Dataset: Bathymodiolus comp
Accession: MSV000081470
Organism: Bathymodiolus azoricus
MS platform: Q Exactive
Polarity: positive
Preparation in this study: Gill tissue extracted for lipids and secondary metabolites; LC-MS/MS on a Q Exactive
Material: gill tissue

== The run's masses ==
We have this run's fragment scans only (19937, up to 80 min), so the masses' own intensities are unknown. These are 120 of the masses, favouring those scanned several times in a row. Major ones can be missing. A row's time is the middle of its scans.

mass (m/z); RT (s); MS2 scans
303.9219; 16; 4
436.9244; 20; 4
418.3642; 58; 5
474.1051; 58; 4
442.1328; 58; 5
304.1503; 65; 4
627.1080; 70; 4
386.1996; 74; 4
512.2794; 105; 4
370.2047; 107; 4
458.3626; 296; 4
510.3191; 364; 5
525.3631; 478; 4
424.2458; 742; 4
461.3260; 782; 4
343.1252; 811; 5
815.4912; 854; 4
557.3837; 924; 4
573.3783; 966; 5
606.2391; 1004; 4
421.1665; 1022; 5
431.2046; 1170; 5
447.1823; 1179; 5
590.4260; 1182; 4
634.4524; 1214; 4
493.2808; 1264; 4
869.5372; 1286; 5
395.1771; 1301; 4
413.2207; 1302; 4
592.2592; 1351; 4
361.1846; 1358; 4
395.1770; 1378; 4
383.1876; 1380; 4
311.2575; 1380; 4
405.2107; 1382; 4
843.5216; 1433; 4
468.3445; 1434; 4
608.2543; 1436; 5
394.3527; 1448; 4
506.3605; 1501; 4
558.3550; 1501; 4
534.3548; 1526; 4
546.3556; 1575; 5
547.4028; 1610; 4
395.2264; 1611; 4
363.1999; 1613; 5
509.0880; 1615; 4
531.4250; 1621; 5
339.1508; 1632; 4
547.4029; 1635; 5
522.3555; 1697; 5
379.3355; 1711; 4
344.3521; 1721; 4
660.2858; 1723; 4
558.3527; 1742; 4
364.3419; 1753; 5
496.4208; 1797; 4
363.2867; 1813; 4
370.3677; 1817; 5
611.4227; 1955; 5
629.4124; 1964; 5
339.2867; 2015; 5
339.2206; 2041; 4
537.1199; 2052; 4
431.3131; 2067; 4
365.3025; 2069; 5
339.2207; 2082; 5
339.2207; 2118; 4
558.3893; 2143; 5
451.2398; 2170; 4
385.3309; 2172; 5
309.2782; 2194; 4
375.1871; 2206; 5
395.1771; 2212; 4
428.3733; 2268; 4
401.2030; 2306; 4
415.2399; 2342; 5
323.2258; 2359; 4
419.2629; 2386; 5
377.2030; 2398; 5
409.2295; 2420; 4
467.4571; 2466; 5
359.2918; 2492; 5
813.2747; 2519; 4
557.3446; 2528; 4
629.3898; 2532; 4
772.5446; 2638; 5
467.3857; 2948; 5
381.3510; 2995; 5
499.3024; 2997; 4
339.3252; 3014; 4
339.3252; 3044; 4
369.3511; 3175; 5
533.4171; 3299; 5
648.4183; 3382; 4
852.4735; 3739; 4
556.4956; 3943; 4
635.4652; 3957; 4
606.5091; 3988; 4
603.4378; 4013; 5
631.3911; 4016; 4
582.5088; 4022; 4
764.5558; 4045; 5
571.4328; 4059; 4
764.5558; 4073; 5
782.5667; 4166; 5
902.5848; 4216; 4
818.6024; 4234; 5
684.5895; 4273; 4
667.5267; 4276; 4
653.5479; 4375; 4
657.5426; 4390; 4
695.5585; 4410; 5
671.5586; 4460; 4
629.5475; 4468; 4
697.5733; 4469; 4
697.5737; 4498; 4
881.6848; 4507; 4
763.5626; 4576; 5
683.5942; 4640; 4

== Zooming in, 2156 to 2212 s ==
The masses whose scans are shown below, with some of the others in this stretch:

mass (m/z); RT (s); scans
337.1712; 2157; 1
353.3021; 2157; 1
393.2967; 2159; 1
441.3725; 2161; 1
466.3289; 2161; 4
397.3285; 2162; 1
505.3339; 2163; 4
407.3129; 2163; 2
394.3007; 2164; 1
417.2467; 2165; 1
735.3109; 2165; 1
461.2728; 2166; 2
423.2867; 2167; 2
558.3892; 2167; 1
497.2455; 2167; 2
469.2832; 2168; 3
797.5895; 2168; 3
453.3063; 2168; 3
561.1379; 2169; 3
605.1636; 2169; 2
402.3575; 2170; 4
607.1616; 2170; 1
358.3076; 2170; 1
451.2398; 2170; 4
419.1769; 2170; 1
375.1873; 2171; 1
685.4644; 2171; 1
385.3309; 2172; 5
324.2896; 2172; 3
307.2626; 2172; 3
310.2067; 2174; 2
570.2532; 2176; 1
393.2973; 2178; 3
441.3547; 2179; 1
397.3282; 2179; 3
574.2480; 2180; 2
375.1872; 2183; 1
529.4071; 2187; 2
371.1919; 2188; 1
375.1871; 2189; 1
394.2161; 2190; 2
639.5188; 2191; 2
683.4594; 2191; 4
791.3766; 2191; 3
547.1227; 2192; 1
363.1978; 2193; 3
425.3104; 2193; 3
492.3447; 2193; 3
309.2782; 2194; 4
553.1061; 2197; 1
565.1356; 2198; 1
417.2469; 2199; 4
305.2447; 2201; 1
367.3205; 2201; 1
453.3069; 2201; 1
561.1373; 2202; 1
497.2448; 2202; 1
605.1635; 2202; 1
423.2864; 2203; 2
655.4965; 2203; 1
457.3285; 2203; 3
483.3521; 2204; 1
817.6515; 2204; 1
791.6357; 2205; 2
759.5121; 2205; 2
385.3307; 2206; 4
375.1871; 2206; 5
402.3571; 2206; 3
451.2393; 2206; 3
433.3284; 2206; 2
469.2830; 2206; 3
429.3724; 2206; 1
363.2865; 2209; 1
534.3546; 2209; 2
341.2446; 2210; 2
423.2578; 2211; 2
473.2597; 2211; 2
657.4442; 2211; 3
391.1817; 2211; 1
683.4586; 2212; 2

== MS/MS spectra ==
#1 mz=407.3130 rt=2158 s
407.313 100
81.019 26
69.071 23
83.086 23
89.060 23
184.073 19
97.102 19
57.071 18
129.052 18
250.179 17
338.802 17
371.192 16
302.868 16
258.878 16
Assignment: Small ions: 97.102 C7H13+, 89.060 C4H9O2+, 83.086 C6H11+, 69.071 C5H9+.

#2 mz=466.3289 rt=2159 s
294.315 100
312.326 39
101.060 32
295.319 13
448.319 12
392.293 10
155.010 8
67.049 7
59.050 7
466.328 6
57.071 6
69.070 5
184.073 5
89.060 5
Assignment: Ion C23H49NO6P+, likely [M+H]+ of C23H48NO6P; structure open. Class: Glycerophospholipids.
Fragment ions: m/z 57.071 C4H9+; m/z 59.050 C3H7O+; m/z 69.070 C5H9+; m/z 101.060 C5H9O2+; m/z 155.010 C3H8O5P+; m/z 184.073 C5H15NO4P+; m/z 294.315 C20H40N+; m/z 392.293 C20H43NO4P+ (C3H6O2 lost); m/z 448.319 C23H47NO5P+ (H2O lost); m/z 466.328 precursor

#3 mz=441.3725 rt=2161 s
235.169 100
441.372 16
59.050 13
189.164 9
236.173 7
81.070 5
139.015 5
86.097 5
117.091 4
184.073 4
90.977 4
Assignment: Ion formula C30H49O2+; adduct and structure open.
Fragment ions: m/z 59.050 C3H7O+; m/z 81.070 C6H9+; m/z 117.091 C6H13O2+; m/z 189.164 C14H21+; m/z 235.169 C15H23O2+; m/z 441.372 precursor

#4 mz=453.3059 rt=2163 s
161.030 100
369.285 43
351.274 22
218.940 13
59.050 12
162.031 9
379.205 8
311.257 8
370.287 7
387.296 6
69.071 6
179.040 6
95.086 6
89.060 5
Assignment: Tentative composition C22H45O9+. The call may need more than this one scan.

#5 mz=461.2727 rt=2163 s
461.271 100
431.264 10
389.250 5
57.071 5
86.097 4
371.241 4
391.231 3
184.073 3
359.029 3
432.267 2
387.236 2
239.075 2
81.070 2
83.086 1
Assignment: Neutral losses: CH2O to 431.264. Small ions: 86.097 C5H12N+, 83.086 C6H11+, 81.070 C6H9+.

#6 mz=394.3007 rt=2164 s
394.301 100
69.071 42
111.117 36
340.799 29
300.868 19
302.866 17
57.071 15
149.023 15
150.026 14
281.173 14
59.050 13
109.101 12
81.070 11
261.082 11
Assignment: Tentative composition C22H42NaO4+. The selected precursor is its M+1 isotope peak.

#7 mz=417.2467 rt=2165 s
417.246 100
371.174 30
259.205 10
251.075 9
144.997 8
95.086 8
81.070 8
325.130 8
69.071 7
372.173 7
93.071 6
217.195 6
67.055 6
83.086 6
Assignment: Small ions: 95.086 C7H11+, 93.071 C7H9+, 83.086 C6H11+, 81.070 C6H9+, 69.071 C5H9+, 67.055 C5H7+.

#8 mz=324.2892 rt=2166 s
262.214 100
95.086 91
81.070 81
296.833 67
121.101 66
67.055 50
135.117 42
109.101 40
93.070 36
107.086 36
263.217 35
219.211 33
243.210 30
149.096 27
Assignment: Ion C20H38NO2+, likely [M+NH4]+ of C20H34O2; structure open.
Fragment ions: m/z 67.055 C5H7+; m/z 81.070 C6H9+; m/z 93.070 C7H9+; m/z 95.086 C7H11+; m/z 107.086 C8H11+; m/z 109.101 C8H13+; m/z 121.101 C9H13+; m/z 135.117 C10H15+; m/z 149.096 C10H13O+; m/z 219.211 C16H27+

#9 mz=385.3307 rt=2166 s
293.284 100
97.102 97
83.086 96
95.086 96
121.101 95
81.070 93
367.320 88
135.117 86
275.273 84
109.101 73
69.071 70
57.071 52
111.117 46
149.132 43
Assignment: Ion formula C23H45O4+; adduct and structure open.
Fragment ions: m/z 57.071 C4H9+; m/z 69.071 C5H9+; m/z 81.070 C6H9+; m/z 83.086 C6H11+; m/z 95.086 C7H11+; m/z 97.102 C7H13+; m/z 109.101 C8H13+; m/z 111.117 C8H15+; m/z 121.101 C9H13+; m/z 135.117 C10H15+; m/z 149.132 C11H17+; m/z 275.273 C20H35+; m/z 367.320 C23H43O3+ (H2O lost)

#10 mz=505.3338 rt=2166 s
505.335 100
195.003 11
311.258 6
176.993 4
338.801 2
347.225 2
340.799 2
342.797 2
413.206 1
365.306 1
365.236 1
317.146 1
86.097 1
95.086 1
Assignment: Ion formula C24H50NaO9+; adduct and structure open. Another ion of the same compound would help confirm this.

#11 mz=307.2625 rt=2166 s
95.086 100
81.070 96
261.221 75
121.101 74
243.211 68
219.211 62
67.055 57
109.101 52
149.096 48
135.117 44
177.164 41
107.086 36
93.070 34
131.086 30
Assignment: Ion C20H35O2+, likely [M+H]+ of C20H34O2; structure open.
Fragment ions: m/z 67.055 C5H7+; m/z 81.070 C6H9+; m/z 93.070 C7H9+; m/z 95.086 C7H11+; m/z 107.086 C8H11+; m/z 109.101 C8H13+; m/z 121.101 C9H13+; m/z 131.086 C10H11+; m/z 135.117 C10H15+; m/z 149.096 C10H13O+; m/z 177.164 C13H21+; m/z 219.211 C16H27+ (C4H8O2 lost); m/z 243.211 C18H27+; m/z 261.221 C18H29O+ (C2H6O lost)

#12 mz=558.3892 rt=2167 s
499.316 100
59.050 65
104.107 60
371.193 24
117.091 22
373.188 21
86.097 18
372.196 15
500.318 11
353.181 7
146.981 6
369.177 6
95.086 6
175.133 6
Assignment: Ion C28H58NNaO6P+, likely [M+Na]+ of C28H58NO6P; structure open. Class: Glycerophospholipids.
Candidates for C28H58NO6P [M+Na]+, with the chance of each: CCCCCCCCCCCCCCCCCCOCC(CP(=O)([O-])OCC[N+](C)(C)C)OC(C)=O, p=18%; 1-octadecyl-2-(1E-ethenyl)-glycero-3-phosphocholine, C=COC(COCCCCCCCCCCCCCCCCCC)COP(=O)([O-])OCC[N+](C)(C)C, p=13%; CCCCCCC=CCCCCCCCCCCCOCC(COP(=O)([O-])OCC[N+](C)(C)C)OC, p=5%; something else, p=64%
Fragment ions: m/z 59.050 C3H7O+; m/z 86.097 C5H12N+; m/z 95.086 C7H11+; m/z 104.107 C5H14NO+; m/z 117.091 C6H13O2+; m/z 146.981 C2H5NaO4P+; m/z 175.133 C9H19O3+; m/z 499.316 C25H49NaO6P+ (C3H9N lost)

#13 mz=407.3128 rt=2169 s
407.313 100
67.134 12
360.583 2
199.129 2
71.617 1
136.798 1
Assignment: Ion formula C23H44NaO4+; adduct and structure open. Another ion of the same compound would help confirm this.

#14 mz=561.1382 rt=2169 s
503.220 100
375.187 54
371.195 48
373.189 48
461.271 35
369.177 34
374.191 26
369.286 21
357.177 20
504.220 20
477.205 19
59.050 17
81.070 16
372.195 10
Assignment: Small ions: 81.070 C6H9+, 59.050 C3H7O+.

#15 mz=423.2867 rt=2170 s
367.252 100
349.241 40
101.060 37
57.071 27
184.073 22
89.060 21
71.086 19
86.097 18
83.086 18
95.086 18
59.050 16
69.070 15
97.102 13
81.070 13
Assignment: Small ions: 101.060 C5H9O2+, 97.102 C7H13+, 95.086 C7H11+, 89.060 C4H9O2+, 86.097 C5H12N+, 83.086 C6H11+, 81.070 C6H9+, 71.086 C5H11+, 69.070 C5H9+, 59.050 C3H7O+.

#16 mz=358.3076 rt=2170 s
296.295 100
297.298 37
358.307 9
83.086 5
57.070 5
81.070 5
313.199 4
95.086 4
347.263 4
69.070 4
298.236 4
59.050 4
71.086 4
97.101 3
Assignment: Tentative composition C22H41NNaO+. Another ion of the same compound would help confirm this.
Fragment ions: m/z 57.070 C4H9+; m/z 81.070 C6H9+; m/z 83.086 C6H11+; m/z 95.086 C7H11+; m/z 296.295 C19H38NO+ (C3H3Na lost); m/z 358.307 precursor

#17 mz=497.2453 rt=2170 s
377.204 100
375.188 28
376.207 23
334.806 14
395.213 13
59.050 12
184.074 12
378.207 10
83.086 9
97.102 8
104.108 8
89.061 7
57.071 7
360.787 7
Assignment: Small ions: 104.108 C5H14NO+, 97.102 C7H13+, 89.061 C4H9O2+, 83.086 C6H11+, 59.050 C3H7O+.

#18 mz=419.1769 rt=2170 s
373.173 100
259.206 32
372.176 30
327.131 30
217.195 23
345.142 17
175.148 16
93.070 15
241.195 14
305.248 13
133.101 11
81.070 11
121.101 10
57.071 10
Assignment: Neutral losses: CH2O2 to 373.173. Small ions: 133.101 C10H13+, 121.101 C9H13+, 93.070 C7H9+, 81.070 C6H9+, 57.071 C4H9+.

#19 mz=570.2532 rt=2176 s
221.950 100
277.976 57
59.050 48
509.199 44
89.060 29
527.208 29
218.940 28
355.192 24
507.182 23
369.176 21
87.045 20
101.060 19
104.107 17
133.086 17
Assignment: Small ions: 133.086 C6H13O3+, 104.107 C5H14NO+, 101.060 C5H9O2+, 89.060 C4H9O2+, 87.045 C4H7O2+, 59.050 C3H7O+.

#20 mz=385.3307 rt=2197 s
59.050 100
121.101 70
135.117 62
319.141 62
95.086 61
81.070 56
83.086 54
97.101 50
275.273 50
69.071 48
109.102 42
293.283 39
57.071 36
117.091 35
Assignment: [M+H]+ of MG 20:1, C23H44O4.
Fragment ions: m/z 57.071 C4H9+; m/z 59.050 C3H7O+; m/z 69.071 C5H9+; m/z 81.070 C6H9+; m/z 83.086 C6H11+; m/z 95.086 C7H11+; m/z 97.101 C7H13+; m/z 109.102 C8H13+; m/z 117.091 C6H13O2+; m/z 121.101 C9H13+; m/z 135.117 C10H15+; m/z 275.273 C20H35+

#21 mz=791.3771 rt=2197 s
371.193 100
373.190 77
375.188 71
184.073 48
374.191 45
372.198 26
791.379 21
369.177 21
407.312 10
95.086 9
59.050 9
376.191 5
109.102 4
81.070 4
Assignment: Small ions: 95.086 C7H11+, 59.050 C3H7O+.

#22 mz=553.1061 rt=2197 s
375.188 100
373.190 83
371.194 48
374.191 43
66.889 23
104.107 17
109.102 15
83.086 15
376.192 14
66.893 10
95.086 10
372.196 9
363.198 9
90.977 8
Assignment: Small ions: 109.102 C8H13+, 104.107 C5H14NO+, 95.086 C7H11+, 83.086 C6H11+.

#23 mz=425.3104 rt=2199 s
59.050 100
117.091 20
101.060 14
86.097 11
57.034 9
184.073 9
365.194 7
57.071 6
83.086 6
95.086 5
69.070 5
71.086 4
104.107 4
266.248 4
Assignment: Small ions: 117.091 C6H13O2+, 101.060 C5H9O2+, 95.086 C7H11+, 86.097 C5H12N+, 83.086 C6H11+, 59.050 C3H7O+.

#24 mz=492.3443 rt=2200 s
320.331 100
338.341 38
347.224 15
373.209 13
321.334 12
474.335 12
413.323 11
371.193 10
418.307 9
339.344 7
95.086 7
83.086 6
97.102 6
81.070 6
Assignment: Ion formula C25H51NO6P+; adduct and structure open.

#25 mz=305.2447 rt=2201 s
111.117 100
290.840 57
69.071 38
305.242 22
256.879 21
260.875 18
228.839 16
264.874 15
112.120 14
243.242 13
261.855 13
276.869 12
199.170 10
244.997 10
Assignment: Small ions: 111.117 C8H15+, 69.071 C5H9+.

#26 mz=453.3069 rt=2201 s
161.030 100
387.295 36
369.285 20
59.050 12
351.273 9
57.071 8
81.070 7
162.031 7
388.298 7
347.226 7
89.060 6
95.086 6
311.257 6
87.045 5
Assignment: Small ions: 95.086 C7H11+, 89.060 C4H9O2+, 87.045 C4H7O2+, 81.070 C6H9+.

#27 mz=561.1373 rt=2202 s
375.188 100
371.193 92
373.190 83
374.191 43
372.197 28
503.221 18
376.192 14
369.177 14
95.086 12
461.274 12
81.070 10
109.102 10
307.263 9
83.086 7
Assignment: Small ions: 109.102 C8H13+, 95.086 C7H11+, 83.086 C6H11+, 81.070 C6H9+.

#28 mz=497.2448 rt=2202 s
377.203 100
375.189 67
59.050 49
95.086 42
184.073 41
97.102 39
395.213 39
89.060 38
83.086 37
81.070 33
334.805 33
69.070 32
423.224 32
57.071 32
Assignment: Small ions: 97.102 C7H13+, 95.086 C7H11+, 89.060 C4H9O2+, 83.086 C6H11+, 81.070 C6H9+, 69.070 C5H9+, 59.050 C3H7O+, 57.071 C4H9+.

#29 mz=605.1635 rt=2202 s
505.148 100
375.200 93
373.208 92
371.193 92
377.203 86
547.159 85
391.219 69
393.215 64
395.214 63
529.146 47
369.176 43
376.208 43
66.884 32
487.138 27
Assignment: No confident match or formula.

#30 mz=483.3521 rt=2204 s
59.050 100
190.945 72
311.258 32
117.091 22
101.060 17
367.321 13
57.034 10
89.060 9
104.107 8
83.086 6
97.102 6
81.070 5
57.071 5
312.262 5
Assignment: Likely PPG (8), CC(O)COC(C)COC(C)COC(C)COC(C)COC(C)COC(C)COC(C)CO or a close isomer (C24H50O9, [M+H]+).
Candidates for C24H50O9 [M+H]+, with the chance of each: PPG (8), CC(O)COC(C)COC(C)COC(C)COC(C)COC(C)COC(C)COC(C)CO, p=22%; CC(O)COC(C)COC(C)COC(C)COCC(C)OCC(C)OCC(C)OCC(C)O, p=13%; something else, p=65%
Fragment ions: m/z 57.034 C3H5O+; m/z 57.071 C4H9+; m/z 59.050 C3H7O+; m/z 81.070 C6H9+; m/z 83.086 C6H11+; m/z 89.060 C4H9O2+; m/z 97.102 C7H13+; m/z 101.060 C5H9O2+; m/z 117.091 C6H13O2+; m/z 367.321 C23H43O3+

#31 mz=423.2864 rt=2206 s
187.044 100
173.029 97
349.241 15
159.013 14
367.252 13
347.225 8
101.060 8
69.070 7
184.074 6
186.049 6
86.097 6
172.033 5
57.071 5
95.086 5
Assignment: Comes out with scan 20, and the two masses fit one molecule, C23H44O4, as [M+H]+ there and [M+K]+ here. So this ion is probably C23H44KO4+.

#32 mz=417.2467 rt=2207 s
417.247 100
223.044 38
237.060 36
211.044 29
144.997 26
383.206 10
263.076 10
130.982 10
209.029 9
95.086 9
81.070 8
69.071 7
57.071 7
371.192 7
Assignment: Small ions: 95.086 C7H11+, 81.070 C6H9+, 69.071 C5H9+, 57.071 C4H9+.

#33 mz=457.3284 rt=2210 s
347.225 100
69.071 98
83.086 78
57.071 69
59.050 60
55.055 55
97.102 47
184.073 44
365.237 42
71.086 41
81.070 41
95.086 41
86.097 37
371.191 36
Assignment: Small ions: 97.102 C7H13+, 95.086 C7H11+, 86.097 C5H12N+, 83.086 C6H11+, 81.070 C6H9+, 71.086 C5H11+, 69.071 C5H9+, 59.050 C3H7O+, 55.055 C4H7+.

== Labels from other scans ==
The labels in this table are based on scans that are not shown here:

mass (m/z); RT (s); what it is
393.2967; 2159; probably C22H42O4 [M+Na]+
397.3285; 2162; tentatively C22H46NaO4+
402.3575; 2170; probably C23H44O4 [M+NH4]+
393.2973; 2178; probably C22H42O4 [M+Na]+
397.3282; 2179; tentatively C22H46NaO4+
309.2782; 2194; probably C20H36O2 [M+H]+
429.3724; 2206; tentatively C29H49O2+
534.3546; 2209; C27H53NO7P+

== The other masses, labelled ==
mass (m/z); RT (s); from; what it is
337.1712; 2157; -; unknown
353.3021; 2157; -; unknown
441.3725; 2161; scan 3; C30H49O2+
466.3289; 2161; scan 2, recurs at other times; probably C23H48NO6P [M+H]+ (perhaps background, or a peak's tail)
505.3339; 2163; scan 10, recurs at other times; probably C24H50NaO9+ (perhaps background, or a peak's tail)
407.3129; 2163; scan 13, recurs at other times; probably C23H44NaO4+ (perhaps background, or a peak's tail)
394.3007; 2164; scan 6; perhaps an isotope peak of C22H42NaO4+
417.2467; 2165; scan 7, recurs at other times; unknown (perhaps background, or a peak's tail)
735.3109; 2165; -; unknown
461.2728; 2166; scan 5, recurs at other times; unknown (perhaps background, or a peak's tail)
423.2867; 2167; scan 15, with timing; probably [M+K]+ of the molecule that gives 402.3575 (C23H44O4)
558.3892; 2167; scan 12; probably C28H58NO6P [M+Na]+
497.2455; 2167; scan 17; unknown
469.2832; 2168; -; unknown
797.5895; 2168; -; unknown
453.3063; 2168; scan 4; tentatively C22H45O9+
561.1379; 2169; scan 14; unknown
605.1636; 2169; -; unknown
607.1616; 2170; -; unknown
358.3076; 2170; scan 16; tentatively C22H41NNaO+
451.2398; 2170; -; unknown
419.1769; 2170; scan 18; unknown
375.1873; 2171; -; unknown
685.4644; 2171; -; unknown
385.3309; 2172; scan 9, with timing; probably [M+H]+ of the molecule that gives 402.3575 (C23H44O4)
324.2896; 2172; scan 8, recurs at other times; probably C20H34O2 [M+NH4]+ (perhaps background, or a peak's tail)
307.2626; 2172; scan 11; probably C20H34O2 [M+H]+
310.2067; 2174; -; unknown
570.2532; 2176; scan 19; unknown
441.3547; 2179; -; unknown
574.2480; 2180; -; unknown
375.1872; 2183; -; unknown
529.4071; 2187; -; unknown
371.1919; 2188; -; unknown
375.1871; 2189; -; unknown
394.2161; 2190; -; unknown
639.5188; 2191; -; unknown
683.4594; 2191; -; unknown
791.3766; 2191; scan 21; unknown
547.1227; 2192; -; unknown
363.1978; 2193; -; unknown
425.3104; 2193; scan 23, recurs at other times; unknown (perhaps background, or a peak's tail)
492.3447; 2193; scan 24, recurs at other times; probably C25H51NO6P+ (perhaps background, or a peak's tail)
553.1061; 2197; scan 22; unknown
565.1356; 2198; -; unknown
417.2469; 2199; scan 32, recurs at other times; unknown (perhaps background, or a peak's tail)
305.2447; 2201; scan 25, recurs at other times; unknown (perhaps background, or a peak's tail)
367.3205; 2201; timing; probably [M+H-H2O]+ of the molecule that gives 385.3307 (MG 20:1)
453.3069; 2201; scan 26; unknown
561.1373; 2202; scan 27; unknown
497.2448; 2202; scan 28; unknown
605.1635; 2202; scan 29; unknown
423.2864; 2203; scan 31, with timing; probably [M+K]+ of the molecule that gives 385.3307 (MG 20:1)
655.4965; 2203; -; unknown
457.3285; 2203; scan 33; unknown
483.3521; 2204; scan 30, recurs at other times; likely PPG (8) or an isomer, C24H50O9 [M+H]+, usually a lab contaminant (perhaps background, or a peak's tail)
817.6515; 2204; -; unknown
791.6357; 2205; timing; probably [2M+Na]+ of the molecule that gives 385.3307 (MG 20:1)
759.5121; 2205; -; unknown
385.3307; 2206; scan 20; MG 20:1, C23H44O4 [M+H]+
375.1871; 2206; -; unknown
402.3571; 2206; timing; probably [M+NH4]+ of the molecule that gives 385.3307 (MG 20:1)
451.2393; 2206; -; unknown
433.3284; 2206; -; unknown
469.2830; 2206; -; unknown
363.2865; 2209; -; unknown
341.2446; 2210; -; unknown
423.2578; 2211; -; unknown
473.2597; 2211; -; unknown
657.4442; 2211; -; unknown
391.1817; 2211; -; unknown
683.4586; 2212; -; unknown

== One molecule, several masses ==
- At 2170 s, 3 masses probably come from one molecule, C23H44O4: 402.3575 [M+NH4]+, 385.3309 [M+H]+ and 423.2867 [M+K]+.
- At 2206 s, 5 masses probably come from one molecule, MG 20:1 (C23H44O4): 385.3307 [M+H]+, 402.3571 [M+NH4]+, 423.2864 [M+K]+, 367.3205 [M+H-H2O]+ and 791.6357 [2M+Na]+.